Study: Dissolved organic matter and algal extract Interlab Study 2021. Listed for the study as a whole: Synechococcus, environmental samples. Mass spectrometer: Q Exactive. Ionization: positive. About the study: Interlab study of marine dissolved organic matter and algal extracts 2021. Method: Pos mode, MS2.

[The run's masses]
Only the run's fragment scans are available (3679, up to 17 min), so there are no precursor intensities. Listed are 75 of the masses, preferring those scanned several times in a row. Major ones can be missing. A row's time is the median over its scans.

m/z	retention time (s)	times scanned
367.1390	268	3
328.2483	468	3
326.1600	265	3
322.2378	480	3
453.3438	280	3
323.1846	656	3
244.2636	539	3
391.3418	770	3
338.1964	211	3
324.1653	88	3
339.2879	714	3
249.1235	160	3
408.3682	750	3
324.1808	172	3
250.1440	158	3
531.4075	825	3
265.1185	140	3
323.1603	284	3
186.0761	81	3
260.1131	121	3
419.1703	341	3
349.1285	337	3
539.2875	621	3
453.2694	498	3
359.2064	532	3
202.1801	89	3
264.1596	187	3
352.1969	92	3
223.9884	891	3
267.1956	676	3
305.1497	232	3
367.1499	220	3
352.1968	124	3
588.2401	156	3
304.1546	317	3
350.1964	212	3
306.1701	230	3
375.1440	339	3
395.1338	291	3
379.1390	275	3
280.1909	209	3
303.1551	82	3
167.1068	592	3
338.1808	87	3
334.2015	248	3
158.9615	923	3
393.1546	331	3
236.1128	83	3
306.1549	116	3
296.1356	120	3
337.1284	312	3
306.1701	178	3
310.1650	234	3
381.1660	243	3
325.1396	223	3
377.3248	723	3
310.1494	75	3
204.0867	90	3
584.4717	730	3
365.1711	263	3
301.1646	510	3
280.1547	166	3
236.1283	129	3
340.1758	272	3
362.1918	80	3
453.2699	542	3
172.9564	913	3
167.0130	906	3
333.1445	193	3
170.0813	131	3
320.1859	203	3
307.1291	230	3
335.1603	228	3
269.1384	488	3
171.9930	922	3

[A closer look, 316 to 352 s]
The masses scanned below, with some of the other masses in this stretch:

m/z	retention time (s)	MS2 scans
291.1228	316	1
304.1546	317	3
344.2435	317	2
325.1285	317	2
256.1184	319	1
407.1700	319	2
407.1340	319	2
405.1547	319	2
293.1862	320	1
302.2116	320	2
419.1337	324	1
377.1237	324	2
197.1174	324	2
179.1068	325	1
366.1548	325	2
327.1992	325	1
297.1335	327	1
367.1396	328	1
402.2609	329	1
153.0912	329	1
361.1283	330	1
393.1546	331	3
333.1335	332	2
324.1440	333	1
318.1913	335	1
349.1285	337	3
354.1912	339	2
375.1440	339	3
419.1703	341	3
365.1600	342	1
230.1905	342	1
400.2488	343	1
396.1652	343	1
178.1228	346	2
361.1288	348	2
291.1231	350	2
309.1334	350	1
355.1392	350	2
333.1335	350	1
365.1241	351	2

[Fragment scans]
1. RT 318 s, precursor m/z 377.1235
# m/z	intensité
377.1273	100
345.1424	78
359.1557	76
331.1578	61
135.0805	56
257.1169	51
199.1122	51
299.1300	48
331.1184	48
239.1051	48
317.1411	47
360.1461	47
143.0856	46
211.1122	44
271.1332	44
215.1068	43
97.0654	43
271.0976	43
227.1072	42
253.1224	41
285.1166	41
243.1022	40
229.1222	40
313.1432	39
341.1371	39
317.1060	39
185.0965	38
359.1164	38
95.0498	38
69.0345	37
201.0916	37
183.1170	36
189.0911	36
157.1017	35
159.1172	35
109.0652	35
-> Likely formula C19H20O8 ([M+H]+, ion C19H21O8+). This scan alone may not settle the call. Estimated probability 0.79.
Peak assignments:
- 69.0345 = C4H5O+
- 95.0498 = C6H7O+
- 97.0654 = C6H9O+
- 109.0652 = C7H9O+
- 135.0805 = C9H11O+
- 143.0856 = C11H11+
- 157.1017 = C12H13+
- 159.1172 = C12H15+
- 183.1170 = C14H15+
- 185.0965 = C13H13O+
- 189.0911 = C12H13O2+
- 199.1122 = C14H15O+
- 201.0916 = C13H13O2+
- 211.1122 = C15H15O+
- 215.1068 = C14H15O2+
- 227.1072 = C15H15O2+
- 229.1222 = C15H17O2+
- 243.1022 = C15H15O3+
- 253.1224 = C17H17O2+
- 271.0976 = C16H15O4+
- 271.1332 = C17H19O3+
- 299.1300 = C18H19O4+ loss of CH2O4
- 331.1184 = C18H19O6+ loss of CH2O2
- 377.1273 = C19H21O8+ precursor

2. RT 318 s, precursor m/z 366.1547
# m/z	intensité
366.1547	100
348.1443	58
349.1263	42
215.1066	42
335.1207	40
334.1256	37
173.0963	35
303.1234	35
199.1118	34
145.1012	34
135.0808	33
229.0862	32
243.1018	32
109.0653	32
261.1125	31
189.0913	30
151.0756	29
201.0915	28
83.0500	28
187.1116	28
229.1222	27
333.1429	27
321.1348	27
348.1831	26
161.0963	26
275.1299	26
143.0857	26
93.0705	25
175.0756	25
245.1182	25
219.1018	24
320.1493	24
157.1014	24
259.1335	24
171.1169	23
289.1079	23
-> The ion is C18H24NO7+. Estimated probability 1.00.
Peak assignments:
- 83.0500 = C5H7O+
- 93.0705 = C7H9+
- 109.0653 = C7H9O+
- 135.0808 = C9H11O+
- 143.0857 = C11H11+
- 145.1012 = C11H13+
- 151.0756 = C9H11O2+
- 157.1014 = C12H13+
- 161.0963 = C11H13O+
- 171.1169 = C13H15+
- 173.0963 = C12H13O+
- 175.0756 = C11H11O2+
- 187.1116 = C13H15O+
- 189.0913 = C12H13O2+
- 199.1118 = C14H15O+
- 201.0915 = C13H13O2+
- 215.1066 = C14H15O2+
- 219.1018 = C13H15O3+
- 229.0862 = C14H13O3+
- 229.1222 = C15H17O2+
- 243.1018 = C15H15O3+
- 245.1182 = C15H17O3+
- 259.1335 = C16H19O3+
- 261.1125 = C15H17O4+
- 289.1079 = C16H17O5+ loss of C2H7NO2
- 303.1234 = C17H19O5+ loss of CH5NO2
- 320.1493 = C17H22NO5+ loss of CH2O2
- 321.1348 = C17H21O6+ loss of CH3NO
- 348.1443 = C18H22NO6+ loss of H2O
- 366.1547 = C18H24NO7+ precursor

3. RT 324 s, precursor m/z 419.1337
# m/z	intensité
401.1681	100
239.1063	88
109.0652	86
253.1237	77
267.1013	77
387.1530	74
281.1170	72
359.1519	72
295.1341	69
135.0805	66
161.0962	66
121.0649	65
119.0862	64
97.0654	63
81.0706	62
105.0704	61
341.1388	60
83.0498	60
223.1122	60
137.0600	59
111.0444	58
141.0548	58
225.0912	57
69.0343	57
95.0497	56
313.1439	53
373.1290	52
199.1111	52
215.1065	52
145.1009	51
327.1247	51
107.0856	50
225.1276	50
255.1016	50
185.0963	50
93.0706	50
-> Ion formula probably C21H23O9+. Estimated probability 0.52.
Peak assignments:
- 69.0343 = C4H5O+
- 81.0706 = C6H9+
- 83.0498 = C5H7O+
- 93.0706 = C7H9+
- 95.0497 = C6H7O+
- 97.0654 = C6H9O+
- 105.0704 = C8H9+
- 107.0856 = C8H11+
- 109.0652 = C7H9O+
- 111.0444 = C6H7O2+
- 119.0862 = C9H11+
- 121.0649 = C8H9O+
- 135.0805 = C9H11O+
- 137.0600 = C8H9O2+
- 141.0548 = C7H9O3+
- 145.1009 = C11H13+
- 161.0962 = C11H13O+
- 185.0963 = C13H13O+
- 215.1065 = C14H15O2+
- 223.1122 = C16H15O+
- 225.0912 = C15H13O2+
- 225.1276 = C16H17O+
- 253.1237 = C17H17O2+
- 255.1016 = C16H15O3+
- 267.1013 = C17H15O3+
- 281.1170 = C18H17O3+
- 295.1341 = C19H19O3+
- 313.1439 = C19H21O4+
- 327.1247 = C19H19O5+ loss of C2H4O4
- 341.1388 = C20H21O5+ loss of CH2O4
- 373.1290 = C20H21O7+ loss of CH2O2

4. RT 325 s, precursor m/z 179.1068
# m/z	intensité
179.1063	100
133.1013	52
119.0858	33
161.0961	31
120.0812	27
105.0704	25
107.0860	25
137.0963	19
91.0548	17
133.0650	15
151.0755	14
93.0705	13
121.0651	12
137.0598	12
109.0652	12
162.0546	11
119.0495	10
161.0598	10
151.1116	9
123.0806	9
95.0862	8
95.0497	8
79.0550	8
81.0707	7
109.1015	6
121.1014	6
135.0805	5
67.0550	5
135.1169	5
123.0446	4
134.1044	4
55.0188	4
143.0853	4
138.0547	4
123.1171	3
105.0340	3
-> Formula only (level 4): ion C11H15O2+; adduct uncertain.
Peak assignments:
- 55.0188 = C3H3O+
- 67.0550 = C5H7+
- 79.0550 = C6H7+
- 81.0707 = C6H9+ loss of C5H6O2
- 91.0548 = C7H7+ loss of C4H8O2
- 93.0705 = C7H9+ loss of C4H6O2
- 95.0497 = C6H7O+ loss of C5H8O
- 95.0862 = C7H11+ loss of C4H4O2
- 105.0340 = C7H5O+ loss of C4H10O
- 105.0704 = C8H9+ loss of C3H6O2
- 107.0860 = C8H11+ loss of C3H4O2
- 109.0652 = C7H9O+ loss of C4H6O
- 109.1015 = C8H13+ loss of C3H2O2
- 119.0495 = C8H7O+ loss of C3H8O
- 119.0858 = C9H11+ loss of C2H4O2
- 121.0651 = C8H9O+ loss of C3H6O
- 123.0446 = C7H7O2+ loss of C4H8
- 123.1171 = C9H15+ loss of C2O2
- 133.0650 = C9H9O+ loss of C2H6O
- 135.0805 = C9H11O+ loss of C2H4O
- 135.1169 = C10H15+ loss of CO2
- 137.0598 = C8H9O2+ loss of C3H6
- 137.0963 = C9H13O+ loss of C2H2O
- 143.0853 = C11H11+ loss of 2 H2O
- 151.0755 = C9H11O2+ loss of C2H4
- 151.1116 = C10H15O+ loss of CO
- 161.0961 = C11H13O+ loss of H2O
- 179.1063 = C11H15O2+ precursor

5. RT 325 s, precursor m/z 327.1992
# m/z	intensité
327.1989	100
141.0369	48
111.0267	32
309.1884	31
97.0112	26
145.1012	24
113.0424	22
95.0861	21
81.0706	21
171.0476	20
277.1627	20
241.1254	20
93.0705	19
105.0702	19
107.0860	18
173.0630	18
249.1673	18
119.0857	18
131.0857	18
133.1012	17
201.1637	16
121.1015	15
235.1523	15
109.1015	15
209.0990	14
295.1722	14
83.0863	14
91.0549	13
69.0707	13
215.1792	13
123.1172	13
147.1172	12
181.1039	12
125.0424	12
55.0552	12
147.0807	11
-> The ion is C18H31O3S+. Estimated probability 0.95.
Peak assignments:
- 55.0552 = C4H7+
- 69.0707 = C5H9+
- 81.0706 = C6H9+
- 83.0863 = C6H11+
- 91.0549 = C7H7+
- 93.0705 = C7H9+
- 95.0861 = C7H11+
- 97.0112 = C5H5S+
- 105.0702 = C8H9+
- 107.0860 = C8H11+
- 109.1015 = C8H13+
- 111.0267 = C6H7S+
- 113.0424 = C6H9S+
- 119.0857 = C9H11+
- 123.1172 = C9H15+
- 125.0424 = C7H9S+
- 131.0857 = C10H11+
- 141.0369 = C7H9OS+
- 145.1012 = C11H13+
- 147.0807 = C10H11O+
- 147.1172 = C11H15+
- 171.0476 = C8H11O2S+
- 173.0630 = C8H13O2S+
- 201.1637 = C15H21+
- 215.1792 = C16H23+
- 235.1523 = C15H23S+ loss of C3H8O3
- 241.1254 = C13H21O2S+ loss of C5H10O
- 249.1673 = C16H25S+ loss of C2H6O3
- 277.1627 = C17H25OS+
- 309.1884 = C18H29O2S+ loss of H2O
- 327.1989 = C18H31O3S+ precursor

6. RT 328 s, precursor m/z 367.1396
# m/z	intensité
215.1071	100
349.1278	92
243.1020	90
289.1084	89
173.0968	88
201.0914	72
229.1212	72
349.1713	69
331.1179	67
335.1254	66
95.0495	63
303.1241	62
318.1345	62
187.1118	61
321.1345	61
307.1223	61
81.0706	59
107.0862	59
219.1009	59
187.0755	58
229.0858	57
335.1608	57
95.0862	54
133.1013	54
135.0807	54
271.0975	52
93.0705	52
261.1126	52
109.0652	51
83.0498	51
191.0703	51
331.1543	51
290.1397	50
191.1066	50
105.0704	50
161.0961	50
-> Likely formula C18H22O8 ([M+H]+, ion C18H23O8+). Estimated probability 0.94.
Peak assignments:
- 81.0706 = C6H9+
- 83.0498 = C5H7O+
- 93.0705 = C7H9+
- 95.0495 = C6H7O+
- 95.0862 = C7H11+
- 105.0704 = C8H9+
- 107.0862 = C8H11+
- 109.0652 = C7H9O+
- 135.0807 = C9H11O+
- 161.0961 = C11H13O+
- 173.0968 = C12H13O+
- 187.0755 = C12H11O2+
- 187.1118 = C13H15O+
- 191.0703 = C11H11O3+
- 191.1066 = C12H15O2+
- 201.0914 = C13H13O2+
- 215.1071 = C14H15O2+
- 229.0858 = C14H13O3+
- 243.1020 = C15H15O3+
- 261.1126 = C15H17O4+
- 271.0975 = C16H15O4+
- 289.1084 = C16H17O5+ loss of C2H6O3
- 303.1241 = C17H19O5+ loss of CH2O2 + H2O
- 321.1345 = C17H21O6+ loss of CH2O2
- 331.1179 = C18H19O6+ loss of 2 H2O
- 349.1278 = C18H21O7+ loss of H2O

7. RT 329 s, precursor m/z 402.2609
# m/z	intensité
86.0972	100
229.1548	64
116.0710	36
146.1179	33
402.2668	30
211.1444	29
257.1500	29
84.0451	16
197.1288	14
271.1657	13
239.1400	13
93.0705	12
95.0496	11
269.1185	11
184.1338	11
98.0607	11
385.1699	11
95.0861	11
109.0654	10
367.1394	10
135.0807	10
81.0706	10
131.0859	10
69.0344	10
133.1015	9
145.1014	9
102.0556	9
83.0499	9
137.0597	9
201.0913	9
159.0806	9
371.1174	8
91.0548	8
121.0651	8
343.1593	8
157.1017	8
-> Likely formula C19H35N3O6 ([M+H]+, ion C19H36N3O6+). Estimated probability 0.91. Class: Polypeptides.
Peak assignments:
- 69.0344 = C4H5O+
- 81.0706 = C6H9+
- 83.0499 = C5H7O+
- 84.0451 = C4H6NO+
- 86.0972 = C5H12N+
- 91.0548 = C7H7+
- 93.0705 = C7H9+
- 95.0496 = C6H7O+
- 95.0861 = C7H11+
- 98.0607 = C5H8NO+
- 102.0556 = C4H8NO2+
- 109.0654 = C7H9O+
- 116.0710 = C5H10NO2+
- 121.0651 = C8H9O+
- 131.0859 = C10H11+
- 135.0807 = C9H11O+
- 137.0597 = C8H9O2+
- 145.1014 = C11H13+
- 146.1179 = C7H16NO2+
- 157.1017 = C12H13+
- 159.0806 = C11H11O+
- 184.1338 = C10H18NO2+
- 197.1288 = C10H17N2O2+
- 201.0913 = C13H13O2+
- 211.1444 = C11H19N2O2+
- 229.1548 = C11H21N2O3+
- 239.1400 = C12H19N2O3+
- 257.1500 = C12H21N2O4+
- 271.1657 = C13H23N2O4+

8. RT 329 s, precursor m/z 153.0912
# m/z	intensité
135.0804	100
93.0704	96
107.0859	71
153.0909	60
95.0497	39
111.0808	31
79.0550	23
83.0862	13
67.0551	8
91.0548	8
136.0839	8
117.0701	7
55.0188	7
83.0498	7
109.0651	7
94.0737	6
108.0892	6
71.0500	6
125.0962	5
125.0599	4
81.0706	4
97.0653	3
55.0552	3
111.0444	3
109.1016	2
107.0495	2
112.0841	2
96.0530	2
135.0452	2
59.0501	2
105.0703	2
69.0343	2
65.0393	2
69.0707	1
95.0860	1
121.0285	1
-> The ion is C9H13O2+. Estimated probability 1.00.
Peak assignments:
- 55.0188 = C3H3O+ loss of C6H10O
- 67.0551 = C5H7+ loss of C4H6O2
- 71.0500 = C4H7O+ loss of C5H6O
- 79.0550 = C6H7+ loss of C3H6O2
- 83.0498 = C5H7O+ loss of C4H6O
- 83.0862 = C6H11+ loss of C3H2O2
- 91.0548 = C7H7+ loss of C2H6O2
- 93.0704 = C7H9+ loss of C2H4O2
- 95.0497 = C6H7O+ loss of C3H6O
- 107.0859 = C8H11+ loss of CH2O2
- 109.0651 = C7H9O+ loss of C2H4O
- 111.0808 = C7H11O+ loss of C2H2O
- 117.0701 = C9H9+ loss of 2 H2O
- 125.0599 = C7H9O2+ loss of C2H4
- 125.0962 = C8H13O+ loss of CO
- 135.0804 = C9H11O+ loss of H2O
- 153.0909 = C9H13O2+ precursor

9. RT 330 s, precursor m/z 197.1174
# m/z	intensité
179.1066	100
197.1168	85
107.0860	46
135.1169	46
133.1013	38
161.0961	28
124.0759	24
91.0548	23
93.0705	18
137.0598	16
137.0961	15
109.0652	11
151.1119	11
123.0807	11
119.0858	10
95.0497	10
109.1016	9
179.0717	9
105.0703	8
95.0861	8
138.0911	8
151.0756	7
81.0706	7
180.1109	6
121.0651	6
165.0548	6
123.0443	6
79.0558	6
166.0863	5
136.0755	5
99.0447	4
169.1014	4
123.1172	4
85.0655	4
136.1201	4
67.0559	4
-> Level 3: C11H16O3 | [M+H]+ | Loliolide or isomer | CC1(C)CC(O)CC2(C)OC(=O)C=C12.
Peak assignments:
- 81.0706 = C6H9+
- 91.0548 = C7H7+
- 93.0705 = C7H9+
- 95.0497 = C6H7O+
- 95.0861 = C7H11+
- 99.0447 = C5H7O2+ loss of C6H10O
- 105.0703 = C8H9+ loss of C3H8O3
- 107.0860 = C8H11+ loss of C3H6O3
- 109.0652 = C7H9O+ loss of C4H8O2
- 109.1016 = C8H13+ loss of C3H4O3
- 119.0858 = C9H11+ loss of C2H6O3
- 121.0651 = C8H9O+ loss of C3H8O2
- 123.0443 = C7H7O2+ loss of C4H10O
- 123.1172 = C9H15+ loss of C2H2O3
- 135.1169 = C10H15+ loss of CH2O3
- 137.0598 = C8H9O2+ loss of C3H8O
- 137.0961 = C9H13O+ loss of C2H4O2
- 151.0756 = C9H11O2+ loss of C2H6O
- 151.1119 = C10H15O+ loss of CH2O2
- 161.0961 = C11H13O+ loss of 2 H2O
- 179.1066 = C11H15O2+ loss of H2O
- 197.1168 = C11H17O3+ precursor

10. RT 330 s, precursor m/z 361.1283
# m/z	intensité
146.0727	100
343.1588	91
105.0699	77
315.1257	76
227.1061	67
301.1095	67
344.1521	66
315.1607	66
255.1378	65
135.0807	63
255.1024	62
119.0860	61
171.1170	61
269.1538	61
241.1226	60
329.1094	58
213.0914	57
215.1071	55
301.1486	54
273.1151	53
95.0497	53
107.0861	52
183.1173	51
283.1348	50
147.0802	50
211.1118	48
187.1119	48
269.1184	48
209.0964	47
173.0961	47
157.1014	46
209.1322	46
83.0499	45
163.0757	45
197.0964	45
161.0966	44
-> The ion is C19H21O7+. Estimated probability 0.98.
Peak assignments:
- 83.0499 = C5H7O+
- 95.0497 = C6H7O+
- 105.0699 = C8H9+
- 107.0861 = C8H11+
- 119.0860 = C9H11+
- 135.0807 = C9H11O+
- 146.0727 = C10H10O+•
- 147.0802 = C10H11O+
- 157.1014 = C12H13+
- 161.0966 = C11H13O+
- 163.0757 = C10H11O2+
- 171.1170 = C13H15+
- 173.0961 = C12H13O+
- 183.1173 = C14H15+
- 187.1119 = C13H15O+
- 197.0964 = C14H13O+
- 209.0964 = C15H13O+
- 209.1322 = C16H17+
- 211.1118 = C15H15O+
- 213.0914 = C14H13O2+
- 215.1071 = C14H15O2+
- 241.1226 = C16H17O2+
- 255.1024 = C16H15O3+
- 255.1378 = C17H19O2+
- 269.1184 = C17H17O3+ loss of C2H4O4
- 283.1348 = C18H19O3+ loss of CH2O4

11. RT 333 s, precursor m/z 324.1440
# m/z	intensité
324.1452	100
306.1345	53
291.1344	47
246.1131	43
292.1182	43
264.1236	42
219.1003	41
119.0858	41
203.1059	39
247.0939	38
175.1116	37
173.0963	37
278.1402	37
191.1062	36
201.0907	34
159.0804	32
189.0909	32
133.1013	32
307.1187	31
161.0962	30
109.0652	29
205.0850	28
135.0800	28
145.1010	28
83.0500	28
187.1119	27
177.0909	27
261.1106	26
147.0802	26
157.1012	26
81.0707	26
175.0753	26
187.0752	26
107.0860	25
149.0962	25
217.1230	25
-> The ion is C16H22NO6+. Estimated probability 0.99.
Peak assignments:
- 81.0707 = C6H9+
- 83.0500 = C5H7O+
- 107.0860 = C8H11+
- 109.0652 = C7H9O+
- 119.0858 = C9H11+
- 135.0800 = C9H11O+
- 145.1010 = C11H13+
- 147.0802 = C10H11O+
- 149.0962 = C10H13O+
- 157.1012 = C12H13+
- 159.0804 = C11H11O+
- 161.0962 = C11H13O+
- 173.0963 = C12H13O+
- 175.0753 = C11H11O2+
- 175.1116 = C12H15O+
- 177.0909 = C11H13O2+
- 187.0752 = C12H11O2+
- 187.1119 = C13H15O+
- 189.0909 = C12H13O2+
- 201.0907 = C13H13O2+
- 217.1230 = C14H17O2+
- 246.1131 = C14H16NO3+ loss of C2H6O3
- 264.1236 = C14H18NO4+ loss of C2H4O2
- 278.1402 = C15H20NO4+ loss of CH2O2
- 292.1182 = C15H18NO5+ loss of CH4O
- 306.1345 = C16H20NO5+ loss of H2O
- 307.1187 = C16H19O6+ loss of NH3
- 324.1452 = C16H22NO6+ precursor

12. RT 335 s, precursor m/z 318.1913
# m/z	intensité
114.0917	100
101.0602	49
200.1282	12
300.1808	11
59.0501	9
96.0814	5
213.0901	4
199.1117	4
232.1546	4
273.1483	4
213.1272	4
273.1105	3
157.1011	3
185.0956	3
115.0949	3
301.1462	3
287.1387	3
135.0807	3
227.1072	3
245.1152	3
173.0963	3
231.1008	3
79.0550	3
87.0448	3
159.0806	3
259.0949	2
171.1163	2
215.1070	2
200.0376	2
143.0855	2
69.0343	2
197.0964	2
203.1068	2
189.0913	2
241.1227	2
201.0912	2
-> Likely formula C15H27NO6 ([M+H]+, ion C15H28NO6+). Estimated probability 0.95. Class: Fatty Acyls.
Peak assignments:
- 59.0501 = C3H7O+
- 96.0814 = C6H10N+
- 101.0602 = C5H9O2+
- 114.0917 = C6H12NO+
- 200.1282 = C10H18NO3+
- 300.1808 = C15H26NO5+ loss of H2O

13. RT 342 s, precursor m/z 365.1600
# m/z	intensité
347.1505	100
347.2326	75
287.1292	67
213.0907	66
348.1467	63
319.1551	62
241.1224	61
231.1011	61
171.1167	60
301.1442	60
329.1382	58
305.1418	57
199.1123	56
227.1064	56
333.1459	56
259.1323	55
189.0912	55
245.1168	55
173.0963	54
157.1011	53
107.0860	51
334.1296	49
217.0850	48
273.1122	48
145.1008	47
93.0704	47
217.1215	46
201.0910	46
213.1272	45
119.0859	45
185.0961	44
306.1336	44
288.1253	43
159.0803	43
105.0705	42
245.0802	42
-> Likely formula C19H24O7 ([M+H]+, ion C19H25O7+). Estimated probability 0.92.
Peak assignments:
- 93.0704 = C7H9+
- 105.0705 = C8H9+
- 107.0860 = C8H11+
- 119.0859 = C9H11+
- 145.1008 = C11H13+
- 157.1011 = C12H13+
- 159.0803 = C11H11O+
- 171.1167 = C13H15+
- 173.0963 = C12H13O+
- 185.0961 = C13H13O+
- 189.0912 = C12H13O2+
- 199.1123 = C14H15O+
- 201.0910 = C13H13O2+
- 213.0907 = C14H13O2+
- 213.1272 = C15H17O+
- 227.1064 = C15H15O2+
- 241.1224 = C16H17O2+
- 273.1122 = C16H17O4+ loss of C3H8O3
- 287.1292 = C17H19O4+ loss of C2H6O3
- 301.1442 = C18H21O4+ loss of CH2O2 + H2O
- 319.1551 = C18H23O5+ loss of CH2O2
- 329.1382 = C19H21O5+ loss of 2 H2O
- 347.1505 = C19H23O6+ loss of H2O

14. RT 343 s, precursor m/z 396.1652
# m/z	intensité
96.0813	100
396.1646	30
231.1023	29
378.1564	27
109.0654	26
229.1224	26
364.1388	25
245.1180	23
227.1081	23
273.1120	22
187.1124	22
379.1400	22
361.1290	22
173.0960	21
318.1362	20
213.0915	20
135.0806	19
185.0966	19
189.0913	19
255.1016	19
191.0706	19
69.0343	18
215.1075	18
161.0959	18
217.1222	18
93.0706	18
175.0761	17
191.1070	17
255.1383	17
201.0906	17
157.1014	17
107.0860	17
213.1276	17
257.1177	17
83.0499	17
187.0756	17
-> The ion is C19H26NO8+. Estimated probability 1.00.
Peak assignments:
- 69.0343 = C4H5O+
- 83.0499 = C5H7O+
- 93.0706 = C7H9+
- 107.0860 = C8H11+
- 109.0654 = C7H9O+
- 135.0806 = C9H11O+
- 157.1014 = C12H13+
- 161.0959 = C11H13O+
- 173.0960 = C12H13O+
- 175.0761 = C11H11O2+
- 185.0966 = C13H13O+
- 187.0756 = C12H11O2+
- 187.1124 = C13H15O+
- 189.0913 = C12H13O2+
- 191.0706 = C11H11O3+
- 191.1070 = C12H15O2+
- 213.0915 = C14H13O2+
- 213.1276 = C15H17O+
- 215.1075 = C14H15O2+
- 217.1222 = C14H17O2+
- 227.1081 = C15H15O2+
- 229.1224 = C15H17O2+
- 231.1023 = C14H15O3+
- 245.1180 = C15H17O3+
- 255.1016 = C16H15O3+
- 255.1383 = C17H19O2+
- 257.1177 = C16H17O3+
- 273.1120 = C16H17O4+
- 361.1290 = C19H21O7+ loss of H2O + NH3
- 364.1388 = C18H22NO7+ loss of CH4O
- 378.1564 = C19H24NO7+ loss of H2O
- 379.1400 = C19H23O8+ loss of NH3
- 396.1646 = C19H26NO8+ precursor

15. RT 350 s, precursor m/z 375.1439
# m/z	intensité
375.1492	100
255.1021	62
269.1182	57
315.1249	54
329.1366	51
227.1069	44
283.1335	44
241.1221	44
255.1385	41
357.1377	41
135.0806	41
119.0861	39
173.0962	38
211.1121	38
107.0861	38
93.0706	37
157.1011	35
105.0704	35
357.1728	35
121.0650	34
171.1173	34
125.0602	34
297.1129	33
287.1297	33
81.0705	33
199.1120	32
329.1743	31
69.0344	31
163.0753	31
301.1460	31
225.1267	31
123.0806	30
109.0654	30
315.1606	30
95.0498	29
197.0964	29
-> The ion is C20H23O7+. Estimated probability 1.00.
Peak assignments:
- 69.0344 = C4H5O+
- 81.0705 = C6H9+
- 93.0706 = C7H9+
- 95.0498 = C6H7O+
- 105.0704 = C8H9+
- 107.0861 = C8H11+
- 109.0654 = C7H9O+
- 119.0861 = C9H11+
- 121.0650 = C8H9O+
- 125.0602 = C7H9O2+
- 135.0806 = C9H11O+
- 157.1011 = C12H13+
- 163.0753 = C10H11O2+
- 171.1173 = C13H15+
- 173.0962 = C12H13O+
- 197.0964 = C14H13O+
- 199.1120 = C14H15O+
- 211.1121 = C15H15O+
- 227.1069 = C15H15O2+
- 241.1221 = C16H17O2+
- 255.1021 = C16H15O3+
- 255.1385 = C17H19O2+
- 269.1182 = C17H17O3+
- 283.1335 = C18H19O3+ loss of C2H4O4
- 287.1297 = C17H19O4+ loss of C3H4O3
- 297.1129 = C18H17O4+ loss of C2H6O3
- 315.1249 = C18H19O5+ loss of C2H4O2
- 375.1492 = C20H23O7+ precursor

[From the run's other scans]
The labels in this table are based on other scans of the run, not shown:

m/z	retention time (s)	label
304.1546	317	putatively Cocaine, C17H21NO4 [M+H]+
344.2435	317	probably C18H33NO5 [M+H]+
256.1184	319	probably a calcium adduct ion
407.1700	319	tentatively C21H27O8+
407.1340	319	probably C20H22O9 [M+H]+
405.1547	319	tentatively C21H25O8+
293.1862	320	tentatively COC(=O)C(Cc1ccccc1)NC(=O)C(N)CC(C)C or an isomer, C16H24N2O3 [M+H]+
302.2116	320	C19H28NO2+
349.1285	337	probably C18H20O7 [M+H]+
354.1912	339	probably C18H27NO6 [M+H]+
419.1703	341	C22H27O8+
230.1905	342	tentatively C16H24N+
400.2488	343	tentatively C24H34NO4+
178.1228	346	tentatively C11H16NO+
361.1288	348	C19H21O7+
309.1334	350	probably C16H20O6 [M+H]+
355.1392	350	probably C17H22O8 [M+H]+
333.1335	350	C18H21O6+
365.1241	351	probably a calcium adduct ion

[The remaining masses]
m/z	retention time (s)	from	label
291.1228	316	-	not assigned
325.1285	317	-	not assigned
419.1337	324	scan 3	tentatively C21H23O9+
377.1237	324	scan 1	probably C19H20O8 [M+H]+
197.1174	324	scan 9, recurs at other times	tentatively Loliolide or an isomer, C11H16O3 [M+H]+ (perhaps background, or a peak's tail)
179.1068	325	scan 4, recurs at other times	C11H15O2+ (perhaps background, or a peak's tail)
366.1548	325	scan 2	C18H24NO7+
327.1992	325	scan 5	C18H31O3S+
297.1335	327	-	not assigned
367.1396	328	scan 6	probably C18H22O8 [M+H]+
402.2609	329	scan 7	probably C19H35N3O6 [M+H]+
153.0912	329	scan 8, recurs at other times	C9H13O2+ (perhaps background, or a peak's tail)
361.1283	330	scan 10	C19H21O7+
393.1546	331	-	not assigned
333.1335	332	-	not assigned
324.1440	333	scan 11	C16H22NO6+
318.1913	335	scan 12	probably C15H27NO6 [M+H]+
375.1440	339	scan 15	C20H23O7+
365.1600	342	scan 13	probably C19H24O7 [M+H]+
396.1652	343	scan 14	C19H26NO8+
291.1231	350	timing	probably [M+H-H2O]+ of the molecule that gives 309.1334 (C16H20O6)

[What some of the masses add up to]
- At 350 s, 2 masses probably come from one molecule, C16H20O6: 309.1334 [M+H]+ and 291.1231 [M+H-H2O]+.